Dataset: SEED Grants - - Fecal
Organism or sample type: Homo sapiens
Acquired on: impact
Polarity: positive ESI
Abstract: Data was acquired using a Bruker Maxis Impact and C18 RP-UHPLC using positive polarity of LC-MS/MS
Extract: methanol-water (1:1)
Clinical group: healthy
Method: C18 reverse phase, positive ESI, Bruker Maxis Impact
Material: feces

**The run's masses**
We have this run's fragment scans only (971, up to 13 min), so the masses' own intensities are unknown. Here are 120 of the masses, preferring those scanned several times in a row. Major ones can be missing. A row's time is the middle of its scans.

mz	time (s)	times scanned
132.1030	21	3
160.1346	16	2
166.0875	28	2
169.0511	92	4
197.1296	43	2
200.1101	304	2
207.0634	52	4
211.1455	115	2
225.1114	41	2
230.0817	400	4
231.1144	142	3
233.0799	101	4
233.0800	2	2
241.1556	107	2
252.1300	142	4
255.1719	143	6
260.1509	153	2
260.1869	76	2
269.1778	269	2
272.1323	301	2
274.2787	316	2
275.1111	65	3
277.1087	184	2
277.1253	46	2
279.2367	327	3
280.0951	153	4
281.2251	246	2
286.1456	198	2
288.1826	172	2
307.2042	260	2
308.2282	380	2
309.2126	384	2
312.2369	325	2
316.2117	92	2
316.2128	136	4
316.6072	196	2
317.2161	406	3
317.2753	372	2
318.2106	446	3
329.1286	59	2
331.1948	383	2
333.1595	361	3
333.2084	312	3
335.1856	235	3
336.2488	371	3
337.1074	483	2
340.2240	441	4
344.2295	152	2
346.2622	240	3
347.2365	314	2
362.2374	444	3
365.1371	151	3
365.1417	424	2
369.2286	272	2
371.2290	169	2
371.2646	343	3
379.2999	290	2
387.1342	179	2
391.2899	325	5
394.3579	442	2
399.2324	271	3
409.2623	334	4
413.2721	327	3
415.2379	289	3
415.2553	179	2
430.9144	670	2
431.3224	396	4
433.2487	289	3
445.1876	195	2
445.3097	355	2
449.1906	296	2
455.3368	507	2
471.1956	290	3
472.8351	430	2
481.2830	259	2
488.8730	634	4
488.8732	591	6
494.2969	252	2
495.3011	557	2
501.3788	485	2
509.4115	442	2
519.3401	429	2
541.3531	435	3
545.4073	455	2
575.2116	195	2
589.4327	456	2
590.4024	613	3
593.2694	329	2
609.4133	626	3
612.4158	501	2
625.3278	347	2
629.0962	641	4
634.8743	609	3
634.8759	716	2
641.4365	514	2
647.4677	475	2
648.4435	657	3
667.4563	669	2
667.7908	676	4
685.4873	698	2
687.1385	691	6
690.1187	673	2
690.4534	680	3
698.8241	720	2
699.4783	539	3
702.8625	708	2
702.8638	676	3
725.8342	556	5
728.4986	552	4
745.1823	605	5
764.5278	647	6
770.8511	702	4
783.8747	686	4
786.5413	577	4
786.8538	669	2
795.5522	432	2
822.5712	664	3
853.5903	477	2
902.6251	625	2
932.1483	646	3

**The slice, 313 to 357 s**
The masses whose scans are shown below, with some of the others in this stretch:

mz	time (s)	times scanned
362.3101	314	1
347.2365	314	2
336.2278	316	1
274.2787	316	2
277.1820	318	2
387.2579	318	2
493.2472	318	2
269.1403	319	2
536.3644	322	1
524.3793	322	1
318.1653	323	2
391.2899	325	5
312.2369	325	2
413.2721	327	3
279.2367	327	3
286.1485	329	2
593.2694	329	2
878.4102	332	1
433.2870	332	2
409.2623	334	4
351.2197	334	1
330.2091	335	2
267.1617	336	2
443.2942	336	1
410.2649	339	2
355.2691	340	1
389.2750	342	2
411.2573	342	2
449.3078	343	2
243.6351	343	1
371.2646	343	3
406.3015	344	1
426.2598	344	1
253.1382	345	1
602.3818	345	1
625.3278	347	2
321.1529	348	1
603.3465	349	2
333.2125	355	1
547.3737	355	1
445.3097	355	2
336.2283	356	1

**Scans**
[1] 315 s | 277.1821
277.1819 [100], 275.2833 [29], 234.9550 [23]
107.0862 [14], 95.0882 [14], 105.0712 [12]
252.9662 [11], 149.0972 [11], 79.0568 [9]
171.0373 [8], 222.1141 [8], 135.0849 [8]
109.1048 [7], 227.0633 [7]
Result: Low-mass fragments fit 107.0862 C8H11+.

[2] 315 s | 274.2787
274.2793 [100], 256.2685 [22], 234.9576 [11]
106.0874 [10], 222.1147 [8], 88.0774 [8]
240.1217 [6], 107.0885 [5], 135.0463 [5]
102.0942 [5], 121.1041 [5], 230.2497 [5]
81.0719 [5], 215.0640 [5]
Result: Mass differences fit H2O to 256.2685. Low-mass fragments fit 88.0774 C4H10NO+.

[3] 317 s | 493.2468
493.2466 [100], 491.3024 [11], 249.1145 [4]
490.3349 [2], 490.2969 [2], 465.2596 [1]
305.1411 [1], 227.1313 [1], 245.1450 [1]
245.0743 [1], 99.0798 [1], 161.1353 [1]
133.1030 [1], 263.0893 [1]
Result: Best ion formula, uncertain: C24H38NaO9+. This ion alone may not settle the call.

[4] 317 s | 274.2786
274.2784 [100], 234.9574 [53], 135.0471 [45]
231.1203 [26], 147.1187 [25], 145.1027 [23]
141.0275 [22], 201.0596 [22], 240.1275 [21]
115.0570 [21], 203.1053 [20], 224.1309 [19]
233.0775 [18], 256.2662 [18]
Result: Mass differences fit H2O to 256.2662.

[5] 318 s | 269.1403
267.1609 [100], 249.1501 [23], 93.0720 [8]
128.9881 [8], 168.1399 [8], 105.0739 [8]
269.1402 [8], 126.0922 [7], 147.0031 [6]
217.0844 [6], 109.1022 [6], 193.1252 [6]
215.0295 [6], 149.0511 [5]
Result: Best ion formula, uncertain: C14H21O5+. A better scan would help confirm this. Some main peaks are unassigned, so the spectrum may be mixed.

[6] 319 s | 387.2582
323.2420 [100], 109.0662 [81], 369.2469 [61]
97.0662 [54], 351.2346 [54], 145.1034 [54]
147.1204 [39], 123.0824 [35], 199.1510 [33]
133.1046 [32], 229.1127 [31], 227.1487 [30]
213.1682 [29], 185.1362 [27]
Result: Composition C24H35O4+; not identified further. A better scan would help confirm this. Some main peaks are unassigned, so the spectrum may be mixed.

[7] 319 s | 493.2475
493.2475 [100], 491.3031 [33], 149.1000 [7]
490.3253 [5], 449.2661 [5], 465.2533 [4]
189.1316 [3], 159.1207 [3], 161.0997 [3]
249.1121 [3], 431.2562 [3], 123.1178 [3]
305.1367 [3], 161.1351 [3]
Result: Mass differences fit CO to 465.2533. Low-mass fragments fit 123.1178 C9H15+.

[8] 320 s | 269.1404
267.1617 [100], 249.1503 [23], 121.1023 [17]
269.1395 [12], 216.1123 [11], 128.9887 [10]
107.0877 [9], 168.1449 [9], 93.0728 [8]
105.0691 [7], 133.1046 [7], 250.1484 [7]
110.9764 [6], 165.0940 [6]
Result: Best ion formula, uncertain: C14H21O5+. A better scan would help confirm this. Some main peaks are unassigned, so the spectrum may be mixed.

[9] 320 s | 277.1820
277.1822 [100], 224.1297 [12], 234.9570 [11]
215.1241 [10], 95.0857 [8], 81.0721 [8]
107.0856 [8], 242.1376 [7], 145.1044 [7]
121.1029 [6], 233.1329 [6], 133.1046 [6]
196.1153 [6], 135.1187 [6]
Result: Best ion formula, uncertain: C17H25O3+.

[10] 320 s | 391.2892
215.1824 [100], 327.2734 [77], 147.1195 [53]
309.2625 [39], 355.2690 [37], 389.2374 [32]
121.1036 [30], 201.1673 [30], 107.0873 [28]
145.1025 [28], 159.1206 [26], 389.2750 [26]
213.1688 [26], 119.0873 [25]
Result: Mass differences fit 2 H2O to 355.2690, CH2O2 + H2O to 327.2734. Low-mass fragments fit 107.0873 C8H11+. Candidate ion formulas, none certain: C21H43O4S+ 0.44.

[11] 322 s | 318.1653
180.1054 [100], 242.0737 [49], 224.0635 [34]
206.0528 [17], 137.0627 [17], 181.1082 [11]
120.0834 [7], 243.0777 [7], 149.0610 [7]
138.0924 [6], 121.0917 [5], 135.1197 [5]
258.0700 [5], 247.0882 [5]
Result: Best ion formula, uncertain: C13H24N3O6+. The call may need more than this one scan. Some main peaks are unassigned, so the spectrum may be mixed.

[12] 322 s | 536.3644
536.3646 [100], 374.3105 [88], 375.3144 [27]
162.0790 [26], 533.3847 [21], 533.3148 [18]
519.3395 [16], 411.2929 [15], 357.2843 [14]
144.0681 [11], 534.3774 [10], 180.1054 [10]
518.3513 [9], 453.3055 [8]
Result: Best ion formula, uncertain: C30H50NO7+.

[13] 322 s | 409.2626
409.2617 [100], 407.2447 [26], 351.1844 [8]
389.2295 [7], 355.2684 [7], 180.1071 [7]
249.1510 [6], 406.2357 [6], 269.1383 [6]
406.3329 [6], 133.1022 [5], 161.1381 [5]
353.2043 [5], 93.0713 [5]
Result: Low-mass fragments fit 93.0713 C7H9+.

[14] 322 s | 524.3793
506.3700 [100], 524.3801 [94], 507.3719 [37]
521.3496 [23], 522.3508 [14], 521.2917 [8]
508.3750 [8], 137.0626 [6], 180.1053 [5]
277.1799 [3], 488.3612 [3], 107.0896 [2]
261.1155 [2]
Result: Mass differences fit H2O to 506.3700. Candidate ion formulas, none certain: C30H54NO4S+ 0.65. Top candidate: [M+H]+ of C30H53NO4S. Assuming C30H54NO4S+: fragment formulas: 506.3700 C30H52NO3S+, 180.1053 C7H18NO2S+, 137.0626 C5H13O2S+.

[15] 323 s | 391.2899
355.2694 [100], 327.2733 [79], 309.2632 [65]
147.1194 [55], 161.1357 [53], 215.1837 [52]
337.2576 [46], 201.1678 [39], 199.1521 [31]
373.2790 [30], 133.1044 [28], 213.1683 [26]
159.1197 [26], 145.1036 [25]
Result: Mass differences fit H2O to 373.2790, 2 H2O to 355.2694, 3 H2O to 337.2576, CH2O2 + H2O to 327.2733. Candidate ion formulas, none certain: C21H43O4S+ 0.26.

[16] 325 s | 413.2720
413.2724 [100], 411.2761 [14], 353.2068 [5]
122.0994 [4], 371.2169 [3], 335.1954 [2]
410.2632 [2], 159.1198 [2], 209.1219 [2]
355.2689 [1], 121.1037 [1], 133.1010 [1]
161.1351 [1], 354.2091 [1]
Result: Best ion formula, uncertain: C24H38NaO4+. A better scan would help confirm this.

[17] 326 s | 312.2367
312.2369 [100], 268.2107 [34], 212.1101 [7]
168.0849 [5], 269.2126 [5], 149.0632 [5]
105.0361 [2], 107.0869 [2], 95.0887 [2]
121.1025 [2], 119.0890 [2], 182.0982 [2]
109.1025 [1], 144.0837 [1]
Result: Low-mass fragments fit 107.0869 C8H11+. Candidate ion formulas, none certain: C18H34NOS+ 0.22.

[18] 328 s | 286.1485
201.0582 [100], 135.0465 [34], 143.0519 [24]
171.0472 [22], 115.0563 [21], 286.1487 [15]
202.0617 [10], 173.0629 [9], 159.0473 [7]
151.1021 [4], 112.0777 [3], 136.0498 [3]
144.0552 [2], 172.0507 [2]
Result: Candidate ion formulas, none certain: C14H24NO3S+ 0.62. Top candidate: [M+H]+ of C14H23NO3S. Assuming C14H24NO3S+: assigned ions: 201.0582 C9H13O3S+, 173.0629 C8H13O2S+, 171.0472 C8H11O2S+, 159.0473 C7H11O2S+, 143.0519 C7H11OS+, 135.0465 C5H11O2S+.

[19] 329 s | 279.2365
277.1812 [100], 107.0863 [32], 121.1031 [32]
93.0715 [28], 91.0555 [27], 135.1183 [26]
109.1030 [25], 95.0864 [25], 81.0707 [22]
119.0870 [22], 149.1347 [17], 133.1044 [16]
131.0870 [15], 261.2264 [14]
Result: Mass differences fit H2O to 261.2264. Low-mass fragments fit 135.1183 C10H15+, 121.1031 C9H13+, 109.1030 C8H13+, 93.0715 C7H9+.

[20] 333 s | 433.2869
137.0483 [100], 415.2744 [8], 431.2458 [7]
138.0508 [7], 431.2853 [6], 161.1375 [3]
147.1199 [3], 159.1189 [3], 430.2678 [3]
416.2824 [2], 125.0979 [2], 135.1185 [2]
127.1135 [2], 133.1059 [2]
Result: Candidate ion formulas, none certain: C25H41N2O2S+ 0.15.

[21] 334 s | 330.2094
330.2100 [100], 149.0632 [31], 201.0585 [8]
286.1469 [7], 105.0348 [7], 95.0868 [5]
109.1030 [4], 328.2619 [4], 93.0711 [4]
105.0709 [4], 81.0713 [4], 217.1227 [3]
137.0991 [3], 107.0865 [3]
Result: Composition C20H28NO3+; not identified further. A better scan would help confirm this.

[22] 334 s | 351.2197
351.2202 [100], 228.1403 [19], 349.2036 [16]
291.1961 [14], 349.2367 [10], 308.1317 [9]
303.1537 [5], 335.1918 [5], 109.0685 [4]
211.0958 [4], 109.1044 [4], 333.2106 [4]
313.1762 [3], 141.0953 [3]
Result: Composition C20H31O5+; not identified further. A better scan would help confirm this.

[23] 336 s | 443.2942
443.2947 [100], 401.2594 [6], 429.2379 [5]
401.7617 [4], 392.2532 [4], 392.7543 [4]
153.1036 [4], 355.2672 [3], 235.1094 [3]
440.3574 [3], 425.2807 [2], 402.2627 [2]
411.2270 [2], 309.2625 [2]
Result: Mass differences fit H2O to 425.2807.

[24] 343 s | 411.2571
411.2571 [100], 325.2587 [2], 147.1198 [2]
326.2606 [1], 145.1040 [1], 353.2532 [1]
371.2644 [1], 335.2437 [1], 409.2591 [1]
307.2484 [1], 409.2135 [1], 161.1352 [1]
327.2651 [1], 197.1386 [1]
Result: Mass differences fit C3H2O3 to 325.2587. Candidate ion formulas, none certain: C23H39O4S+ 0.21.

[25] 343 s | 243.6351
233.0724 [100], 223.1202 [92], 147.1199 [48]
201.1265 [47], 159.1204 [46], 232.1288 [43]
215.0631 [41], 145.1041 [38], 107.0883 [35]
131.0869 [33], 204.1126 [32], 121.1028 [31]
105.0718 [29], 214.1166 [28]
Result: No annotation.

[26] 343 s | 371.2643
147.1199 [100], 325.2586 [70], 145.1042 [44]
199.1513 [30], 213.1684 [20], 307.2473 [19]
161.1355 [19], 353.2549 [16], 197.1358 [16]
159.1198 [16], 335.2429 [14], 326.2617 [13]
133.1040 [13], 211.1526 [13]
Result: Mass differences fit H2O to 353.2549, 2 H2O to 335.2429, CH2O2 to 325.2586, CH2O2 + H2O to 307.2473. Candidate ion formulas, none certain: C21H39O3S+ 0.23.

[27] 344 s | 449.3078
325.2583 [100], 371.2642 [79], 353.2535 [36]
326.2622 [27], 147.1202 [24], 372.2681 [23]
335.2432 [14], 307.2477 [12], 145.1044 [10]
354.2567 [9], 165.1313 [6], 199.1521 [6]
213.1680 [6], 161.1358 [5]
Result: Mass differences fit C6H6 to 371.2642. Candidate ion formulas, none certain: C27H45O3S+ 0.12.

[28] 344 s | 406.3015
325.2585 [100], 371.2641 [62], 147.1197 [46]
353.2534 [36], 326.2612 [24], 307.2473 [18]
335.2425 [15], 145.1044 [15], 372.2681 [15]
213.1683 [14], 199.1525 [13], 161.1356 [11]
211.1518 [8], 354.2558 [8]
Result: Mass differences fit H2O + NH3 to 371.2641. Candidate ion formulas, none certain: C21H44NO4S+ 0.15.

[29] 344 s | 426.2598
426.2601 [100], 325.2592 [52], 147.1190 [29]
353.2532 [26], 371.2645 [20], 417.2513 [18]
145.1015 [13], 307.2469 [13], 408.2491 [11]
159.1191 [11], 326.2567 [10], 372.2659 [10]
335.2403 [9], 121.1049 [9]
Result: Mass differences fit H2O to 408.2491.

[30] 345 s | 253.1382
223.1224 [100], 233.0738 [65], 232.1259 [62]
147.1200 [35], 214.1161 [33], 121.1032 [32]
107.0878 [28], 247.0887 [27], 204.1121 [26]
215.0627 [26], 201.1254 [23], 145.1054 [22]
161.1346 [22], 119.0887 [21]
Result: Low-mass fragments fit 121.1032 C9H13+.

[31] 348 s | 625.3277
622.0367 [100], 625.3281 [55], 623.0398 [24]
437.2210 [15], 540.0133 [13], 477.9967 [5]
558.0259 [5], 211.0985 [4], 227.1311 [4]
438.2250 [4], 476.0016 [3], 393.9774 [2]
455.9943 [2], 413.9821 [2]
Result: Best ion formula, uncertain: C30H50NaO12+. This ion alone may not settle the call. Some main peaks are unassigned, so the spectrum may be mixed.

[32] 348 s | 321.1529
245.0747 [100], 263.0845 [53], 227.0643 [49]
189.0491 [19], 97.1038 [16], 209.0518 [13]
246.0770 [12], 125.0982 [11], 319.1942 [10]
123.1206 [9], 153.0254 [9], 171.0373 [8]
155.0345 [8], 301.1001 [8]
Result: Reads as metal adduct ion. (p = 0.56)

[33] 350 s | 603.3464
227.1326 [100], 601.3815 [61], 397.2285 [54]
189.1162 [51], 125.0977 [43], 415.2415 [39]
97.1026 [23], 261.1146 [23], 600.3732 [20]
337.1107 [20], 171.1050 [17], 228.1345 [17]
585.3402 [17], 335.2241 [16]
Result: Best ion formula, uncertain: C30H51O12+.

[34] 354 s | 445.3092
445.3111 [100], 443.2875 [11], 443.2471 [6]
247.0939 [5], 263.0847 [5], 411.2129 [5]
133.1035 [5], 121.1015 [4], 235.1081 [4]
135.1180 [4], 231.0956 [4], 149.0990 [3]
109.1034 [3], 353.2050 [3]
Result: Low-mass fragments fit 135.1180 C10H15+.

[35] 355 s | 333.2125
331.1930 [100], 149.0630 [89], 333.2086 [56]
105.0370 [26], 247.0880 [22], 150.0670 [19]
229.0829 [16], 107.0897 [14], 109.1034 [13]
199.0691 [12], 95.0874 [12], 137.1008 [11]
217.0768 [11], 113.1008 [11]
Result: Low-mass fragments fit 95.0874 C7H11+.

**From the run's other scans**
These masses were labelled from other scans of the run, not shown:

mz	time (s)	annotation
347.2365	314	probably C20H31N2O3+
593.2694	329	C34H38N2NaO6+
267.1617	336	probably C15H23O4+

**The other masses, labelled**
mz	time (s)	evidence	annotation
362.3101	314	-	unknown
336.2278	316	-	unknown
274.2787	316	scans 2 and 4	unknown
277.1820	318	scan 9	tentatively C17H25O3+
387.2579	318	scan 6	probably C24H35O4+ (the spectrum may be mixed)
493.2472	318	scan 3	tentatively C24H38NaO9+
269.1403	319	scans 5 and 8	tentatively C14H21O5+ (the spectrum may be mixed)
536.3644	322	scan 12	tentatively C30H50NO7+
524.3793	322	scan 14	unknown
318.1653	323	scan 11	tentatively C13H24N3O6+ (the spectrum may be mixed)
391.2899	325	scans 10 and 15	unknown
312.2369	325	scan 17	unknown
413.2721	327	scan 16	tentatively C24H38NaO4+
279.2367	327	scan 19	unknown
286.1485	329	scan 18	unknown
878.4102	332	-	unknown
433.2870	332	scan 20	unknown
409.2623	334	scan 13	unknown
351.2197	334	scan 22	probably C20H31O5+
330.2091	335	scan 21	probably C20H28NO3+
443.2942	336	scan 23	unknown
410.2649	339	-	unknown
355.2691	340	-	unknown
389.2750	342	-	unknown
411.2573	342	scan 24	unknown
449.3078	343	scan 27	unknown
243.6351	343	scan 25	unknown
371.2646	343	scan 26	unknown
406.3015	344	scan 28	unknown
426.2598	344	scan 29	unknown
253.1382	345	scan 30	unknown
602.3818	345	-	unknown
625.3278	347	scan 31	tentatively C30H50NaO12+ (the spectrum may be mixed)
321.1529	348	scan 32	probably a metal adduct ion
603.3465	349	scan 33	tentatively C30H51O12+
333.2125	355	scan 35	unknown
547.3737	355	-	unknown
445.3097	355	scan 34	unknown
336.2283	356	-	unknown